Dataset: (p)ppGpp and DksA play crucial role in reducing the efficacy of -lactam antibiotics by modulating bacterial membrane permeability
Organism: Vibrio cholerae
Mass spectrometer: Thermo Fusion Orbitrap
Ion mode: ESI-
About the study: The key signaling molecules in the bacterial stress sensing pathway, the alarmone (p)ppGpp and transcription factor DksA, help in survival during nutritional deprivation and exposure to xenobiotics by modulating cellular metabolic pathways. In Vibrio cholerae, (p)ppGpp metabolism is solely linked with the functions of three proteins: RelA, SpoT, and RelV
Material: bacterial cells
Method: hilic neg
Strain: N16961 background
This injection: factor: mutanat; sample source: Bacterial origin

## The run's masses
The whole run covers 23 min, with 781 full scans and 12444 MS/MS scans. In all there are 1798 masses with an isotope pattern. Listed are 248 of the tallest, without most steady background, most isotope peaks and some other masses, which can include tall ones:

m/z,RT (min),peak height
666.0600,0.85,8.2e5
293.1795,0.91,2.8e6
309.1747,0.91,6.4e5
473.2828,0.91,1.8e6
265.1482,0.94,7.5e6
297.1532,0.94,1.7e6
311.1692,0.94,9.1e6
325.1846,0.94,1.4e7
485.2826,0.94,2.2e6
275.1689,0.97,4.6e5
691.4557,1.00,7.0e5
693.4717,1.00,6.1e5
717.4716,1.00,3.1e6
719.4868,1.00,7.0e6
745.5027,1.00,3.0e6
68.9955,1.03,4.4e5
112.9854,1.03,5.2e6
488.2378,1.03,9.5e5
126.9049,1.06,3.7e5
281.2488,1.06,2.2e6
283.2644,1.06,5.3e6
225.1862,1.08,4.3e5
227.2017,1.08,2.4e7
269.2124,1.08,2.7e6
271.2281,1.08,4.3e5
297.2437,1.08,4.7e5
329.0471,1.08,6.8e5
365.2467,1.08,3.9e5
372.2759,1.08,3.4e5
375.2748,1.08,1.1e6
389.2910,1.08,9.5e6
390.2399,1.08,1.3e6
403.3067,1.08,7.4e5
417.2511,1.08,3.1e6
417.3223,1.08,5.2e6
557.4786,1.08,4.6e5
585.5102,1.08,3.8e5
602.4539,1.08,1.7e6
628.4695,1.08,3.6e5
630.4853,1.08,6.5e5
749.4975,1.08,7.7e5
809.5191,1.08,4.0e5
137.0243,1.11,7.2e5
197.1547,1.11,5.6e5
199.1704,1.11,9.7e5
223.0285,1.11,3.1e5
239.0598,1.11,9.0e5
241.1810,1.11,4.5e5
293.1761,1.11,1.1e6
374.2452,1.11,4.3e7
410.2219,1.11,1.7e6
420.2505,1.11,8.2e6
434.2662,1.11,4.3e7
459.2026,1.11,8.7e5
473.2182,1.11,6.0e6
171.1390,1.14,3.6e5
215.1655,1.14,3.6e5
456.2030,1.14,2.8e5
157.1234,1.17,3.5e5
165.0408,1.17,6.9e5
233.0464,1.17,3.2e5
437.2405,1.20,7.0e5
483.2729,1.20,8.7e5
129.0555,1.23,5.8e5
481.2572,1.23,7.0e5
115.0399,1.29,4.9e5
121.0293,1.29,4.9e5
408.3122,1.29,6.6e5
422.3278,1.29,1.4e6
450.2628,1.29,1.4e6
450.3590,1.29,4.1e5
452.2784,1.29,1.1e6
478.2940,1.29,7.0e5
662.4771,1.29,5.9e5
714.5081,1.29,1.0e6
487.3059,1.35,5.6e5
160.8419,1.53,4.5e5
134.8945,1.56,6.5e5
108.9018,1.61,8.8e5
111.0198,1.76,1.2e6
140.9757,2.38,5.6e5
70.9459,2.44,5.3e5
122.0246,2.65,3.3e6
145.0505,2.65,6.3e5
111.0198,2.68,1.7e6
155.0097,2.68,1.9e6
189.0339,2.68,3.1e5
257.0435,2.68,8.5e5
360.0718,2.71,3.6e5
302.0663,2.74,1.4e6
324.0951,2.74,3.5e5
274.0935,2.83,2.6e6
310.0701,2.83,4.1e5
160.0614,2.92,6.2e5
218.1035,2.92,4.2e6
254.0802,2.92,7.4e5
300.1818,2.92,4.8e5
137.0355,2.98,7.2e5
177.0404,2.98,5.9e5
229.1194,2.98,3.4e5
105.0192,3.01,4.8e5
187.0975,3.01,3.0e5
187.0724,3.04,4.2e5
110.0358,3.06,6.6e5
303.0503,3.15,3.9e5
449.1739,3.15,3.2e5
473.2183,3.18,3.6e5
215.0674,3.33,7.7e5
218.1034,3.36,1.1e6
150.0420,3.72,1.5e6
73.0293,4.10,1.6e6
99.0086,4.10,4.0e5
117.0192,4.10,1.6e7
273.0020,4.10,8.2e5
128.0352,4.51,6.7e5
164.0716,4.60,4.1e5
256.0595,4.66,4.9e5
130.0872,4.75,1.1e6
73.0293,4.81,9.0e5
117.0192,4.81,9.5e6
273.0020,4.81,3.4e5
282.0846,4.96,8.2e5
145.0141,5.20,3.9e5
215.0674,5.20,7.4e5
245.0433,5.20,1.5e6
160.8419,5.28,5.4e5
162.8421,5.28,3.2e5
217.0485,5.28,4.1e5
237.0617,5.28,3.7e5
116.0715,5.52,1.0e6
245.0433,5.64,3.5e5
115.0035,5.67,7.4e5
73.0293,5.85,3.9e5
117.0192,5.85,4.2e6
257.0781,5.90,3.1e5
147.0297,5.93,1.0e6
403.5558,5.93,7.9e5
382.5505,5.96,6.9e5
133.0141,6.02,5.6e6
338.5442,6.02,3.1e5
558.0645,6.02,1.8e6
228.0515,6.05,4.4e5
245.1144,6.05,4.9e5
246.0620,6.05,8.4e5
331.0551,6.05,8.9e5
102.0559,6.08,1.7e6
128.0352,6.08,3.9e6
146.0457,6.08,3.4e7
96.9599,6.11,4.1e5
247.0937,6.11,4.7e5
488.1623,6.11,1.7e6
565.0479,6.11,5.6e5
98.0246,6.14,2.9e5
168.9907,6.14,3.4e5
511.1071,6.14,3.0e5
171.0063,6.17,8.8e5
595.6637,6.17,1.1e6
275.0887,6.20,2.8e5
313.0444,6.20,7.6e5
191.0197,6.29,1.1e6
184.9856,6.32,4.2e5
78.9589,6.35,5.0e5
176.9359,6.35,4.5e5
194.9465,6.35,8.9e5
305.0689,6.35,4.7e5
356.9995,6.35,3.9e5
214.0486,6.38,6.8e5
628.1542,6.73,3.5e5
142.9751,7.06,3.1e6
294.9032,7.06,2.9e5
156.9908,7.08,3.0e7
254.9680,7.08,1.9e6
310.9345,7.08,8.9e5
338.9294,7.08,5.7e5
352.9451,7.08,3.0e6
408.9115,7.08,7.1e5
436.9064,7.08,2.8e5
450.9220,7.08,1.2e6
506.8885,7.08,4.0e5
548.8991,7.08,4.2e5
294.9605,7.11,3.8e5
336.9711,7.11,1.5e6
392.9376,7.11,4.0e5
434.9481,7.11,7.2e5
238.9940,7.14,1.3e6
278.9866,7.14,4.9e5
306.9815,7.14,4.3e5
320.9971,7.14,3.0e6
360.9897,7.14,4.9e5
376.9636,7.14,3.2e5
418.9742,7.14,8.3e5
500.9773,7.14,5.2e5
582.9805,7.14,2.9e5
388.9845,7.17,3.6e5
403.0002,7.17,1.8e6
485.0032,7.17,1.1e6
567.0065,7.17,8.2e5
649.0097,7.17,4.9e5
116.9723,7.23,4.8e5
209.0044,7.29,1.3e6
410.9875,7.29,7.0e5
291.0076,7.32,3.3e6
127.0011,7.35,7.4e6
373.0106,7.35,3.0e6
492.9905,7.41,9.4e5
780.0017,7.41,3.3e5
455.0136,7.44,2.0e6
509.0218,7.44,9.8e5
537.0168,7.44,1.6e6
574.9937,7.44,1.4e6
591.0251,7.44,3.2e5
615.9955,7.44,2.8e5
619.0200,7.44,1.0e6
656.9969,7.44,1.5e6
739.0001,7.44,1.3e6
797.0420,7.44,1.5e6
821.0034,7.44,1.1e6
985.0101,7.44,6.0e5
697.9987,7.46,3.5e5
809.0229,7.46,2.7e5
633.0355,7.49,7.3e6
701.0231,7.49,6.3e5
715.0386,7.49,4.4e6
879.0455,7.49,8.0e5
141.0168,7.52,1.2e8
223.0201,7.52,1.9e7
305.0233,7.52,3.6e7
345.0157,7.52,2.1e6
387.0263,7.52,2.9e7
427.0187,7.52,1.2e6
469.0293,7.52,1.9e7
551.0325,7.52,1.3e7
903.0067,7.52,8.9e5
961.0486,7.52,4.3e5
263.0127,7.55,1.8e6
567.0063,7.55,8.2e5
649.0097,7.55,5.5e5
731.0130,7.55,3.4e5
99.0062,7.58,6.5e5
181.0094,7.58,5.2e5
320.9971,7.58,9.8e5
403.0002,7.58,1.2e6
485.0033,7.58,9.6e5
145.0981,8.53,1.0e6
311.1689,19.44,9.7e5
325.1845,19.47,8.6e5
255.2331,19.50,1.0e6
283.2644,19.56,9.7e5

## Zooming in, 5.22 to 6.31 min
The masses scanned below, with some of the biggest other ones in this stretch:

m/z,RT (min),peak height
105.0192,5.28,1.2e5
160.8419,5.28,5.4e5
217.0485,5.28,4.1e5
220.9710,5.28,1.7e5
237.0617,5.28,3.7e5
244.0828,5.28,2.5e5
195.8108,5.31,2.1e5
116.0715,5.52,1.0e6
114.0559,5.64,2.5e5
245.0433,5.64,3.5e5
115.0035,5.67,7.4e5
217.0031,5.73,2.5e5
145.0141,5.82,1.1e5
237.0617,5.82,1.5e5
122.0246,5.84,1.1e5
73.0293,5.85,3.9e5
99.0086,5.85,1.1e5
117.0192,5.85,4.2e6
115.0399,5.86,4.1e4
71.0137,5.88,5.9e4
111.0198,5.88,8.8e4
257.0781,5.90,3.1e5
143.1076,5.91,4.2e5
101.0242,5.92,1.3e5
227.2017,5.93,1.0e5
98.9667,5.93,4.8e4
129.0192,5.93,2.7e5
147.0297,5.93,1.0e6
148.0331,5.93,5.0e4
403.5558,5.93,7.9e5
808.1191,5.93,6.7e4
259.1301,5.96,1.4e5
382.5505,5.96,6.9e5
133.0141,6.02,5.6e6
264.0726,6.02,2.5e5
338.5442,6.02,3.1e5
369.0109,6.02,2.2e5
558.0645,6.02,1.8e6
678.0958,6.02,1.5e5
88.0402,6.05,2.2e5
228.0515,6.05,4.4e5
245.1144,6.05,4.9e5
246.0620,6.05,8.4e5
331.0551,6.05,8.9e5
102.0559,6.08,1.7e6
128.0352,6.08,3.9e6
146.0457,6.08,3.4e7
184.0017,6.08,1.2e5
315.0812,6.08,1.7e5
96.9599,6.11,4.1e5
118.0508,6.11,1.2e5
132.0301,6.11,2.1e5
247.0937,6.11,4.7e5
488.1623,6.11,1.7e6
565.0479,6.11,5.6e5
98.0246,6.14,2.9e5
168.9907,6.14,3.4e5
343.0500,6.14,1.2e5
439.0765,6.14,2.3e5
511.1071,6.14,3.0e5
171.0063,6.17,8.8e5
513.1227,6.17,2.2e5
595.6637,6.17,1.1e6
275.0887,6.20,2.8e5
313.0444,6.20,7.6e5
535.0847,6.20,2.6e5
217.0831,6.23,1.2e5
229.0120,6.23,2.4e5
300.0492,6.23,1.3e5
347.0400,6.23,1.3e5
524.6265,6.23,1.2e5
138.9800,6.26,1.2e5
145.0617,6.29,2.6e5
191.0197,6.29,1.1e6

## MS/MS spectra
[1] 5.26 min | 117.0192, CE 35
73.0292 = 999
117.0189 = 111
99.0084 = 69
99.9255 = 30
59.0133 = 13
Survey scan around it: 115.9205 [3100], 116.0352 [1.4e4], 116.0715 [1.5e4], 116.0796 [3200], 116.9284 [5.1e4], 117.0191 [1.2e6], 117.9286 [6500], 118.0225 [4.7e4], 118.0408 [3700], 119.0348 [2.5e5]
Likely Succinic acid, O=C(O)CCC(=O)O (C4H6O4, [M-H]-). (p = 0.72).
Candidates for C4H6O4 [M-H]-, with the chance of each: Succinic acid, O=C(O)CCC(=O)O: 72%; other: 28%
Peak formulas, by exact mass: 73.0292 C3H5O2- (CO2 lost); 99.0084 C4H3O3- (H2O lost); 117.0189 C4H5O4- precursor

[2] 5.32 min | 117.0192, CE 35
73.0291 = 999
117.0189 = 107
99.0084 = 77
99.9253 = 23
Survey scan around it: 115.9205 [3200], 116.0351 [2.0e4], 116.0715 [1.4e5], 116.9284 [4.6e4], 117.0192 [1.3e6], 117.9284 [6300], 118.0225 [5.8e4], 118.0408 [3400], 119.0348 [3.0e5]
Likely Succinic acid, O=C(O)CCC(=O)O (C4H6O4, [M-H]-). (p = 0.72).
Candidates for C4H6O4 [M-H]-, with the chance of each: Succinic acid, O=C(O)CCC(=O)O: 72%; other: 28%
Peak formulas, by exact mass: 73.0291 C3H5O2- (CO2 lost); 99.0084 C4H3O3- (H2O lost); 117.0189 C4H5O4- precursor

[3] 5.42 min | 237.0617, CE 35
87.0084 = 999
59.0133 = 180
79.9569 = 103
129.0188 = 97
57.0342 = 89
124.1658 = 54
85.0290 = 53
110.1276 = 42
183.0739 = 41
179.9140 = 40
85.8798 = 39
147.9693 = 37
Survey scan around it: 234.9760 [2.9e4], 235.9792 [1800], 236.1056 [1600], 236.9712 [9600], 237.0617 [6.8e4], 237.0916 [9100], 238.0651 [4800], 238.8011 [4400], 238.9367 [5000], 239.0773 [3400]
Likely formula C8H14O8 ([M-H]-, ion C8H13O8-). (p = 0.92).
Candidates for C8H14O8 [M-H]-, with the chance of each: O=C(O)C(=O)CC(O)C(O)C(O)C(O)CO: 52%; 3-Deoxy-manno-oct-2-ulosonic acid, O=C(O)C1(O)CC(O)C(O)C(C(O)CO)O1: 26%; other: 22%
Peak formulas, by exact mass: 57.0342 C3H5O-; 59.0133 C2H3O2-; 85.0290 C4H5O2-; 87.0084 C3H3O3-; 129.0188 C5H5O4-

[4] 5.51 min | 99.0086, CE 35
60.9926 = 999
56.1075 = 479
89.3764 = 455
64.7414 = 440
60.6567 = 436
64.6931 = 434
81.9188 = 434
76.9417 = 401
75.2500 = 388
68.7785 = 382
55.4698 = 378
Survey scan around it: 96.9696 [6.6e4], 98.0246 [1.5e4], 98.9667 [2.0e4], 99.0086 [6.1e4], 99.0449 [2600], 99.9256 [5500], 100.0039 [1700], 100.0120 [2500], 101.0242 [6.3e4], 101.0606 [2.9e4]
Tentative composition C4H3O3-. Some main peaks are unassigned, so the spectrum may be mixed.

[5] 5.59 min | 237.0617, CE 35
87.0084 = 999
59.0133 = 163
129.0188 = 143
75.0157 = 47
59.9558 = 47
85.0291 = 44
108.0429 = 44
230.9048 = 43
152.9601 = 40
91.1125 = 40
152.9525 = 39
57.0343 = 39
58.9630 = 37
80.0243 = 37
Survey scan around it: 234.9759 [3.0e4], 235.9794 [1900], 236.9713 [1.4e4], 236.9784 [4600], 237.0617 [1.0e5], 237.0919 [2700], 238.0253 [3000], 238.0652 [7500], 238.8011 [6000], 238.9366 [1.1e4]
Likely formula C8H14O8 ([M-H]-, ion C8H13O8-). (p = 0.92).
Candidates for C8H14O8 [M-H]-, with the chance of each: O=C(O)C(=O)CC(O)C(O)C(O)C(O)CO: 52%; 3-Deoxy-manno-oct-2-ulosonic acid, O=C(O)C1(O)CC(O)C(O)C(C(O)CO)O1: 26%; other: 22%
Peak formulas, by exact mass: 59.0133 C2H3O2-; 85.0291 C4H5O2-; 87.0084 C3H3O3-; 129.0188 C5H5O4-

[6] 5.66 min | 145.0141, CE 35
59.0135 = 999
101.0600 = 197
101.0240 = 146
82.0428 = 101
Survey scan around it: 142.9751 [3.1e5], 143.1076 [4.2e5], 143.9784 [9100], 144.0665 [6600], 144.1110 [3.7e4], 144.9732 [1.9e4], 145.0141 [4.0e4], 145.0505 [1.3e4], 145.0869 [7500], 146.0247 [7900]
Composition C5H5O5-; not identified further. (p = 0.99).
Peak formulas, by exact mass: 59.0135 C2H3O2- (C3H2O3 lost); 101.0240 C4H5O3- (CO2 lost)

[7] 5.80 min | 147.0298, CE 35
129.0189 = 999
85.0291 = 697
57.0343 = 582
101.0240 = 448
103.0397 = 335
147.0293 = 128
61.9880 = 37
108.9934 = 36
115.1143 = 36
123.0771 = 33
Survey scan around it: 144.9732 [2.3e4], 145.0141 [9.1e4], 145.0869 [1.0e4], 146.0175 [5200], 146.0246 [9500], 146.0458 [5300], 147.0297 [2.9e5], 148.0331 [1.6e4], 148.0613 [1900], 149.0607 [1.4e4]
Neutral formula C5H8O5 ([M-H]-); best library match 2-Hydroxyglutaric acid, SMILES O=C(O)CCC(O)C(=O)O. Could also be 3-Hydroxyglutaric acid (O=C(O)CC(O)CC(=O)O). Belongs to Organic acids and derivatives > Hydroxy acids and derivatives.
Peak formulas, by exact mass: 57.0343 C3H5O- (C2H2O4 lost); 85.0291 C4H5O2- (CH2O3 lost); 101.0240 C4H5O3- (CH2O2 lost); 103.0397 C4H7O3- (CO2 lost); 129.0189 C5H5O4- (H2O lost); 147.0293 C5H7O5- precursor

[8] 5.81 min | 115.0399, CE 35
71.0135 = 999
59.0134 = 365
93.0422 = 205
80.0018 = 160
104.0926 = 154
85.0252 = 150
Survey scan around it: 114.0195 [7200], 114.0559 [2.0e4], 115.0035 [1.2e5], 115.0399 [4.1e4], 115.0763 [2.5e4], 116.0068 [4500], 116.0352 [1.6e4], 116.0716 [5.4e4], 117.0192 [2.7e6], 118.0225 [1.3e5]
Composition C5H7O3-; not identified further. (p = 0.99).
Peak formulas, by exact mass: 59.0134 C2H3O2- (C3H4O lost); 71.0135 C3H3O2- (C2H4O lost)

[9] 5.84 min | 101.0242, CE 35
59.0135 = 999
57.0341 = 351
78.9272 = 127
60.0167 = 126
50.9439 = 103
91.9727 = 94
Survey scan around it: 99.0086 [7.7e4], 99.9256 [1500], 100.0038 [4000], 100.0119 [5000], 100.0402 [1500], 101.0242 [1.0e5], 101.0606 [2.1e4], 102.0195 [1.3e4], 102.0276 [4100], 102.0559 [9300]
Likely formula C4H6O3 ([M-H]-, ion C4H5O3-). (p = 0.93).
Candidates for C4H6O3 [M-H]-, with the chance of each: 3-hydroxybut-3-enoic Acid, C=C(O)CC(=O)O: 10%; Acetic anhydride, CC(=O)OC(C)=O: 4%; other: 86%
Peak formulas, by exact mass: 57.0341 C3H5O- (CO2 lost); 59.0135 C2H3O2- (C2H2O lost)

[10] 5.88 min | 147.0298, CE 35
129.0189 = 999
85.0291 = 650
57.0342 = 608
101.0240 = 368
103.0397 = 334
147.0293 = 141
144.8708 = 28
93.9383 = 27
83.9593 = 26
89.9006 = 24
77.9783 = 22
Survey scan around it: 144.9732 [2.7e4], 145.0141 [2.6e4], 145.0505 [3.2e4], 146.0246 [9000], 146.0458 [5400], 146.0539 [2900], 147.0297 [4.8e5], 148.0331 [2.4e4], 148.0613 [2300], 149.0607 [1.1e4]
Neutral formula C5H8O5 ([M-H]-); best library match 2-Hydroxyglutaric acid, SMILES O=C(O)CCC(O)C(=O)O. The isomer 3-Hydroxyglutaric acid (O=C(O)CC(O)CC(=O)O) fits about as well.
Peak formulas, by exact mass: 57.0342 C3H5O- (C2H2O4 lost); 85.0291 C4H5O2- (CH2O3 lost); 101.0240 C4H5O3- (CH2O2 lost); 103.0397 C4H7O3- (CO2 lost); 129.0189 C5H5O4- (H2O lost); 147.0293 C5H7O5- precursor

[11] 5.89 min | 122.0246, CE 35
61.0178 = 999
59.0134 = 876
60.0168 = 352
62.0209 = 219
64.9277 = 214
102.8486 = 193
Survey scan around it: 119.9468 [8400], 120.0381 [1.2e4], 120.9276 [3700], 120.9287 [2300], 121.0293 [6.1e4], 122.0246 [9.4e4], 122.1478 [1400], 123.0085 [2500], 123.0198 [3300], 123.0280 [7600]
Tentative composition C6H4NO2-. This scan alone may not settle the call.

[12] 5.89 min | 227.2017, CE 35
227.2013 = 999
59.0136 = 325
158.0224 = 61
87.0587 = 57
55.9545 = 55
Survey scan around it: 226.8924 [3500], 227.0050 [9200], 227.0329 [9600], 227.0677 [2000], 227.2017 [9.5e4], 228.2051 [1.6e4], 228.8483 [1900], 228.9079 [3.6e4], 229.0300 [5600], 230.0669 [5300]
Composition C14H27O2-; not identified further. (p = 1.00).
Peak formulas, by exact mass: 59.0136 C2H3O2-; 227.2013 C14H27O2- precursor

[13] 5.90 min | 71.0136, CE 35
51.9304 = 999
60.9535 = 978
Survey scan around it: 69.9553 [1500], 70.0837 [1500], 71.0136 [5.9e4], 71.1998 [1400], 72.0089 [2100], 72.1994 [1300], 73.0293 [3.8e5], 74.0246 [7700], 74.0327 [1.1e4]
Composition C3H3O2-; not identified further. Possibly formed in the source. Some main peaks are unassigned, so the spectrum may be mixed.

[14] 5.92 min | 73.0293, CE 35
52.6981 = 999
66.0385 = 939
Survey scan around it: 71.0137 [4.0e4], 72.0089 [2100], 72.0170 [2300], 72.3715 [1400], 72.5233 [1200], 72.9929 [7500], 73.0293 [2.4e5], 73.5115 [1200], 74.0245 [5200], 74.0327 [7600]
This mass peaks at the same time as that of scan 1, which has this ion among its fragments, so it may be a piece formed before the scan. From this scan alone: Tentative composition C3H5O2-. Possibly formed in the source. Some main peaks are unassigned, so the spectrum may be mixed.

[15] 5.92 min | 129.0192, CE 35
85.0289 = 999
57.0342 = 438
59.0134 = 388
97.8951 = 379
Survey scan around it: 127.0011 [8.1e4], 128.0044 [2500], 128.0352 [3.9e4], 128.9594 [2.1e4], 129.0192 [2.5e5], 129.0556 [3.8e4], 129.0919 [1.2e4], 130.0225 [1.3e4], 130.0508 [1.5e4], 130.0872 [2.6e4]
Comes out with scan 7, whose fragments include this mass, so it may be a piece broken off in the ion source. From this scan alone: Likely formula C5H6O4 ([M-H]-, ion C5H5O4-). (p = 0.77).
Candidates for C5H6O4 [M-H]-, with the chance of each: Acetylpyruvic acid, CC(=O)CC(=O)C(=O)O: 25%; 3-formyl-4-oxobutanoic acid, O=CC(C=O)CC(=O)O: 6%; other: 69%
Peak formulas, by exact mass: 57.0342 C3H5O- (C2O3 lost); 59.0134 C2H3O2- (C3H2O2 lost); 85.0289 C4H5O2- (CO2 lost)

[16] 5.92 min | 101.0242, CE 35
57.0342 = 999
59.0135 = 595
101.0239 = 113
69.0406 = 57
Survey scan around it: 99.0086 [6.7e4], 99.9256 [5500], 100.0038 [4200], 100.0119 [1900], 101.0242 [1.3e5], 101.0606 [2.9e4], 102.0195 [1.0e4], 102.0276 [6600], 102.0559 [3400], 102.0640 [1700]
Tentative composition C4H5O3-. (p = 0.67).
Candidates for C4H6O3 [M-H]-, with the chance of each: 3-hydroxybut-3-enoic Acid, C=C(O)CC(=O)O: 9%; 3-hydroxybut-2-enoic acid, CC(O)=CC(=O)O: 3%; other: 88%
Peak formulas, by exact mass: 57.0342 C3H5O- (CO2 lost); 59.0135 C2H3O2- (C2H2O lost); 101.0239 C4H5O3- precursor

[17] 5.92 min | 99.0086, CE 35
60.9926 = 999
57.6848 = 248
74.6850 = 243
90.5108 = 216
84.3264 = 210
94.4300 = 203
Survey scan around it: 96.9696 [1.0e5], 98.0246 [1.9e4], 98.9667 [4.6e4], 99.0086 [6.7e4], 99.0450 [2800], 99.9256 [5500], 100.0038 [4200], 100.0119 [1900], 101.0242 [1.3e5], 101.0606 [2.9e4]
Tentative composition C4H3O3-. This scan alone may not settle the call. Some main peaks are unassigned, so the spectrum may be mixed.

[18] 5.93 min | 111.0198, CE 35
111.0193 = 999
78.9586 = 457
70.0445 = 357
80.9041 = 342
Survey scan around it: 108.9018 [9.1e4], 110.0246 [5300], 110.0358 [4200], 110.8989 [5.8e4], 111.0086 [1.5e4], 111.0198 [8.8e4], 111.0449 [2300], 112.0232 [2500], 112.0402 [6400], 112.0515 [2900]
Reads as inorganic or metal-containing ion. This scan alone may not settle the call. (p = 0.78)

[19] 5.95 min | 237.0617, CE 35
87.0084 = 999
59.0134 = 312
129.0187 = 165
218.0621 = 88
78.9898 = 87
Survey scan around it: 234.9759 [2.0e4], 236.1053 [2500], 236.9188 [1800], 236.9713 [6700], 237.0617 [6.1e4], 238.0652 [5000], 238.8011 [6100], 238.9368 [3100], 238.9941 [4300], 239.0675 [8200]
Composition C8H13O8-; not identified further. (p = 0.99).
Candidates for C8H14O8 [M-H]-, with the chance of each: 3-Deoxy-manno-oct-2-ulosonic acid, O=C(O)C1(O)CC(O)C(O)C(C(O)CO)O1: 31%; O=C(O)C(=O)CC(O)C(O)C(O)C(O)CO: 25%; other: 44%
Peak formulas, by exact mass: 59.0134 C2H3O2-; 87.0084 C3H3O3-; 129.0187 C5H5O4-

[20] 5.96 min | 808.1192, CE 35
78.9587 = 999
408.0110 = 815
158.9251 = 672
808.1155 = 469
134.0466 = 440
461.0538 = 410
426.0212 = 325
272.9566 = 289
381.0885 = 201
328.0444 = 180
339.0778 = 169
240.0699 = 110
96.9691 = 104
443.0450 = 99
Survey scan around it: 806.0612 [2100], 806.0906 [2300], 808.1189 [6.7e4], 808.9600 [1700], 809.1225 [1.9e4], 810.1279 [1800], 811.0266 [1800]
C23H38N7O17P3S, seen as [M-H]-. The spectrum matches Acetyl-CoA, CC(=O)SCCNC(=O)CCNC(=O)C(O)C(C)(C)COP(=O)(O)OP(=O)(O)OCC1OC(n2cnc3c(N)ncnc32)C(O)C1OP(=O)(O)O (MSI level 2).
Peak formulas, by exact mass: 78.9587 O3P- metaphosphate; 134.0466 C5H4N5- deprotonated adenine; 808.1155 C23H37N7O17P3S- precursor

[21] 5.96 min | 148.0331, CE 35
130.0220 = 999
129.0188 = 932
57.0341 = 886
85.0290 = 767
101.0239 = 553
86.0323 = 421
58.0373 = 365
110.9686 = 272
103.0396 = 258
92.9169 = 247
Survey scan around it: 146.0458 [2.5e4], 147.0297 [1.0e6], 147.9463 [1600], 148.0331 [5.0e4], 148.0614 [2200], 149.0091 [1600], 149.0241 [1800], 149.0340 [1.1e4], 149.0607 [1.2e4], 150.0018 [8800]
Tentative composition C5H7O5-. What was isolated is the M+1 isotope of that ion. (p = 0.80)

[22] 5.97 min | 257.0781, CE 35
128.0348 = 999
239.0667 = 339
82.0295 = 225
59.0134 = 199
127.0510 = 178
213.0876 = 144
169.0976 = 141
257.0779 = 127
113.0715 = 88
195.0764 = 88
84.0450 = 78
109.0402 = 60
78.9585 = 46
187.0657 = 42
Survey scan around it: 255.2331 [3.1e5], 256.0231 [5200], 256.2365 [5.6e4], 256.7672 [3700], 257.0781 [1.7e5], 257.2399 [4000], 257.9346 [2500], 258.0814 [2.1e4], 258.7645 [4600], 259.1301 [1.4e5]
Composition C10H13N2O6-; not identified further. (p = 1.00). Class: Carboxylic acids and derivatives.
Peak formulas, by exact mass: 59.0134 C2H3O2-; 82.0295 C4H4NO-; 84.0450 C4H6NO-; 109.0402 C5H5N2O-; 113.0715 C5H9N2O-; 127.0510 C5H7N2O2-; 128.0348 C5H6NO3-; 169.0976 C8H13N2O2- (C2O4 lost); 195.0764 C9H11N2O3- (CH2O3 lost); 213.0876 C9H13N2O4- (CO2 lost); 239.0667 C10H11N2O5- (H2O lost); 257.0779 C10H13N2O6- precursor

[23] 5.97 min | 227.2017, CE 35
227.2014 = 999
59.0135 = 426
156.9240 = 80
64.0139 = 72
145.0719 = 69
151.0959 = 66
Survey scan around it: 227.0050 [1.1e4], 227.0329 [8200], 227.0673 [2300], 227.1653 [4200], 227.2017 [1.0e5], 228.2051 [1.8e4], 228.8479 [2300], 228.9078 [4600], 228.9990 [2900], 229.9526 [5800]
Composition C14H27O2-; not identified further. (p = 1.00).
Peak formulas, by exact mass: 59.0135 C2H3O2-; 227.2014 C14H27O2- precursor

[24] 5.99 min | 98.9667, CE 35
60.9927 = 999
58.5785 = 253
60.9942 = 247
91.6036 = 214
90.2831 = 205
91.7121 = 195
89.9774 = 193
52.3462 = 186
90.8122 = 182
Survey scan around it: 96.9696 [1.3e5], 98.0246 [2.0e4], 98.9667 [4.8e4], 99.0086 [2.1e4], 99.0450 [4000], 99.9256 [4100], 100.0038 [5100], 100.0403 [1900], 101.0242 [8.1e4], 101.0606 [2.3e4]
Tentative composition CH2ClO3-. What was isolated is the M+2 isotope of that ion.

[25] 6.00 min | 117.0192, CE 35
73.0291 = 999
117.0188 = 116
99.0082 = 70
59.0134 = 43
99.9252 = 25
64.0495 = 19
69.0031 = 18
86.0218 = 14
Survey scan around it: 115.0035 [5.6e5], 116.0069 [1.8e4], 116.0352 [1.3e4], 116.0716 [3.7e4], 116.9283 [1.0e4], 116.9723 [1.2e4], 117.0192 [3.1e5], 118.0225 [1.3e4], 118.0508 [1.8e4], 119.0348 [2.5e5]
Composition C4H5O4-; not identified further. (p = 1.00).
Peak formulas, by exact mass: 59.0134 C2H3O2- (C2H2O2 lost); 73.0291 C3H5O2- (CO2 lost); 99.0082 C4H3O3- (H2O lost); 117.0188 C4H5O4- precursor

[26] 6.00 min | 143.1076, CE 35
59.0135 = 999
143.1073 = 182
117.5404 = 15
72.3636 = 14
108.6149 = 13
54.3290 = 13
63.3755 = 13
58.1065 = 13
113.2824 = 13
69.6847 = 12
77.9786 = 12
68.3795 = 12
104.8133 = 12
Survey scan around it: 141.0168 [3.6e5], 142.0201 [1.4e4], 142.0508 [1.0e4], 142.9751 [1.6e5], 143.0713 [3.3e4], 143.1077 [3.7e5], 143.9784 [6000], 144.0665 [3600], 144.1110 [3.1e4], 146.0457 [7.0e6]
Likely formula C8H16O2 ([M-H]-, ion C8H15O2-). This scan alone may not settle the call. (p = 0.73).
Candidates for C8H16O2 [M-H]-, with the chance of each: Hexyl acetate, CCCCCCOC(C)=O: 22%; other: 78%
Peak formulas, by exact mass: 59.0135 C2H3O2- (C6H12 lost); 143.1073 C8H15O2- precursor

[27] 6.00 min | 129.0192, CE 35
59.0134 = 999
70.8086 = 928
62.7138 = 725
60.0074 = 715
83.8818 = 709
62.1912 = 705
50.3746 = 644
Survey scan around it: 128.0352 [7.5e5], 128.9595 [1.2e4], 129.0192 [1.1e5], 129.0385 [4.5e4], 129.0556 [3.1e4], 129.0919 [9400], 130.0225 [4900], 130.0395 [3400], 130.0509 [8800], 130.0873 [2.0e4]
This mass peaks at the same time as that of scan 7, whose fragments include this mass, so it may be a piece broken off in the ion source. From this scan alone: Composition C5H5O4-; not identified further. Some main peaks are unassigned, so the spectrum may be mixed.

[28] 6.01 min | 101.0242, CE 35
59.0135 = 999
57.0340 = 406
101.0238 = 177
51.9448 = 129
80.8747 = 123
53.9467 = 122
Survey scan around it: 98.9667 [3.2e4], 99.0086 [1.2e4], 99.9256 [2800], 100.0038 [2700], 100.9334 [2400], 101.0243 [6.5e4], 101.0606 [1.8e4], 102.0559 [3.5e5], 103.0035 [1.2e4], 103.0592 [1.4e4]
Composition C4H5O3-; not identified further. (p = 0.91).
Peak formulas, by exact mass: 57.0340 C3H5O- (CO2 lost); 59.0135 C2H3O2- (C2H2O lost); 101.0238 C4H5O3- precursor

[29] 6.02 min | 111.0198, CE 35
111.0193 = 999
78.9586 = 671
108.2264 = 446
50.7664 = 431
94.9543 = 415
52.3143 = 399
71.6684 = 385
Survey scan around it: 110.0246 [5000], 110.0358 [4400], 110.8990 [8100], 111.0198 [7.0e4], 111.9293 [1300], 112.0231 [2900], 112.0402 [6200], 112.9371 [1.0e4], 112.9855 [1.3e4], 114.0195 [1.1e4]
Tentative composition C4H3N2O2-. Possibly formed in the source. Some main peaks are unassigned, so the spectrum may be mixed.

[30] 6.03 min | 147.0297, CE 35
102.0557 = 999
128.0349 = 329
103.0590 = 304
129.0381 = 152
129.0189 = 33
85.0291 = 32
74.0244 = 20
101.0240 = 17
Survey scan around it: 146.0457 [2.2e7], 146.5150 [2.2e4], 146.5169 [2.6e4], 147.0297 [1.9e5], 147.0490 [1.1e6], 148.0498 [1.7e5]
Composition C5H7O5-; not identified further. Some main peaks are unassigned, so the spectrum may be mixed. The spectrum may be mixed.

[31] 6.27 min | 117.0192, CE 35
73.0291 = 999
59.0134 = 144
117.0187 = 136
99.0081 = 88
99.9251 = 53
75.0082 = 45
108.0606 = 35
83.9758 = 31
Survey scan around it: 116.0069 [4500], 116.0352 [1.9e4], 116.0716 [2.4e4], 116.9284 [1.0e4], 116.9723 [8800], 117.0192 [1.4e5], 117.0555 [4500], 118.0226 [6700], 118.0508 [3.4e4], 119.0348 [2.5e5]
Composition C4H5O4-; not identified further. (p = 1.00).
Peak formulas, by exact mass: 59.0134 C2H3O2- (C2H2O2 lost); 73.0291 C3H5O2- (CO2 lost); 75.0082 C2H3O3- (C2H2O lost); 99.0081 C4H3O3- (H2O lost); 117.0187 C4H5O4- precursor

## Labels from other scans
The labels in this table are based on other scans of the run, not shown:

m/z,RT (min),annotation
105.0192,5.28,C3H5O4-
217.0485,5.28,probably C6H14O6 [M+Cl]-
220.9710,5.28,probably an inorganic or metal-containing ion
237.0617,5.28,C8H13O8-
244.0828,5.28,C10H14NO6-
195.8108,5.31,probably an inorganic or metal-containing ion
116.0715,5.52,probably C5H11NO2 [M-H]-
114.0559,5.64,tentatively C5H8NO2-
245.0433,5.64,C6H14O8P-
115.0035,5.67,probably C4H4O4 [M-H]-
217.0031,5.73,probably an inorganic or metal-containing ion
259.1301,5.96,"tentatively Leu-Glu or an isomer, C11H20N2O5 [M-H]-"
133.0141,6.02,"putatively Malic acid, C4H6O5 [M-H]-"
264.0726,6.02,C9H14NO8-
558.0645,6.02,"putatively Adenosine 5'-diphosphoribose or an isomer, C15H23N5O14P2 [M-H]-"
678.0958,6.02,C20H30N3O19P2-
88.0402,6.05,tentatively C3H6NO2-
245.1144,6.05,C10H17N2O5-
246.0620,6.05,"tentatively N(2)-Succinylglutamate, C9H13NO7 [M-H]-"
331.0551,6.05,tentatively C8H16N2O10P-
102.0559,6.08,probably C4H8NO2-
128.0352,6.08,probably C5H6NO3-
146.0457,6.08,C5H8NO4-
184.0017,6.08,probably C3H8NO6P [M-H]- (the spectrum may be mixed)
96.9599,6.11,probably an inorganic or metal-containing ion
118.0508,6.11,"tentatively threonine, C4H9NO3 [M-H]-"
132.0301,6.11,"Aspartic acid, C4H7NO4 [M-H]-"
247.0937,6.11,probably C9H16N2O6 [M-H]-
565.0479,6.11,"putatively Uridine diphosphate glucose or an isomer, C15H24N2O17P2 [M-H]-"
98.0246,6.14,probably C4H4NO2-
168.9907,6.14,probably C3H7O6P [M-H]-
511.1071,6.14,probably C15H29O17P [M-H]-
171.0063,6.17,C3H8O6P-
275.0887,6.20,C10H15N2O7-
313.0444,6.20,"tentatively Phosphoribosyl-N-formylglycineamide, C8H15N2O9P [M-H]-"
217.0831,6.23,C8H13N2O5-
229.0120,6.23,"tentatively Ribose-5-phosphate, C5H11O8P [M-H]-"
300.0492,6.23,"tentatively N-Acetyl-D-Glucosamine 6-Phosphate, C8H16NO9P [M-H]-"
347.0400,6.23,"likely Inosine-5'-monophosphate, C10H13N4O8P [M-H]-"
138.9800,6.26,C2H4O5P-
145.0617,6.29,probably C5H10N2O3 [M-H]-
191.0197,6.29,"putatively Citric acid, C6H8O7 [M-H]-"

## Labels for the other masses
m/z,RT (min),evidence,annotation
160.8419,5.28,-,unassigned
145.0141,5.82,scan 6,C5H5O5-
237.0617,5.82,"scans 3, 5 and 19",probably C8H14O8 [M-H]-
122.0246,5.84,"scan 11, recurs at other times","tentatively C6H4NO2- (perhaps background, or a peak's tail)"
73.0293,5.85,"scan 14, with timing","C3H5O2-, probably an in-source fragment of the molecule that gives 117.0192 (likely Succinic acid)"
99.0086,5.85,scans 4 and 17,tentatively C4H3O3- (the spectrum may be mixed)
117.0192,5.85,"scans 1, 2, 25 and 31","likely Succinic acid, C4H6O4 [M-H]-"
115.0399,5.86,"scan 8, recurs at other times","C5H7O3- (perhaps background, or a peak's tail)"
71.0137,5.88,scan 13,probably C3H3O2- (the spectrum may be mixed)
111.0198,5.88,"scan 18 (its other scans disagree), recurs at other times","probably an inorganic or metal-containing ion (perhaps background, or a peak's tail)"
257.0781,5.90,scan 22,C10H13N2O6-
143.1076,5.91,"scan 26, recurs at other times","probably C8H16O2 [M-H]- (perhaps background, or a peak's tail)"
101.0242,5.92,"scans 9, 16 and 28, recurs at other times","probably C4H6O3 [M-H]- (perhaps background, or a peak's tail)"
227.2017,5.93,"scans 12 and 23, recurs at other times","C14H27O2- (perhaps background, or a peak's tail)"
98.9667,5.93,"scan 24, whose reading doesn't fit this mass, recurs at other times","unassigned (perhaps background, or a peak's tail)"
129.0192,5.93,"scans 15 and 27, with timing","C5H5O4-, probably an in-source fragment of the molecule that gives 147.0297 (putatively 2-Hydroxyglutaric acid or an isomer)"
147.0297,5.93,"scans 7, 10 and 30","putatively 2-Hydroxyglutaric acid or an isomer, C5H8O5 [M-H]-"
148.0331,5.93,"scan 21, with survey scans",probably an isotope peak of 147.0297
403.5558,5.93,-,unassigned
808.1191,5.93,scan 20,"putatively Acetyl-CoA, C23H38N7O17P3S [M-H]-"
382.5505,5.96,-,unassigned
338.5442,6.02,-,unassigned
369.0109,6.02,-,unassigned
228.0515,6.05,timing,probably [M-H-H2O]- of the molecule that gives 246.0620 (tentatively N(2)-Succinylglutamate)
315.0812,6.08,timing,probably [M-H+HCOONa]- of the molecule that gives 247.0937 (C9H16N2O6)
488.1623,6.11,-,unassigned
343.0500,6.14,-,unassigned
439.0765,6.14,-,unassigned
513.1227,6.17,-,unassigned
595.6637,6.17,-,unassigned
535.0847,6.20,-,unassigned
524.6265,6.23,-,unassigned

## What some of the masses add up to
- At 5.85 min, 2 masses probably come from one molecule, likely Succinic acid (C4H6O4): 117.0192 [M-H]- and 73.0293 fragment.
- At 5.93 min, 2 masses probably come from one molecule, putatively 2-Hydroxyglutaric acid or an isomer (C5H8O5): 147.0297 [M-H]- and 129.0192 fragment.
- At 6.05 min, 2 masses probably come from one molecule, tentatively N(2)-Succinylglutamate (C9H13NO7): 246.0620 [M-H]- and 228.0515 [M-H-H2O]-.
- At 6.11 min, 2 masses probably come from one molecule, C9H16N2O6: 247.0937 [M-H]- and 315.0812 [M-H+HCOONa]-.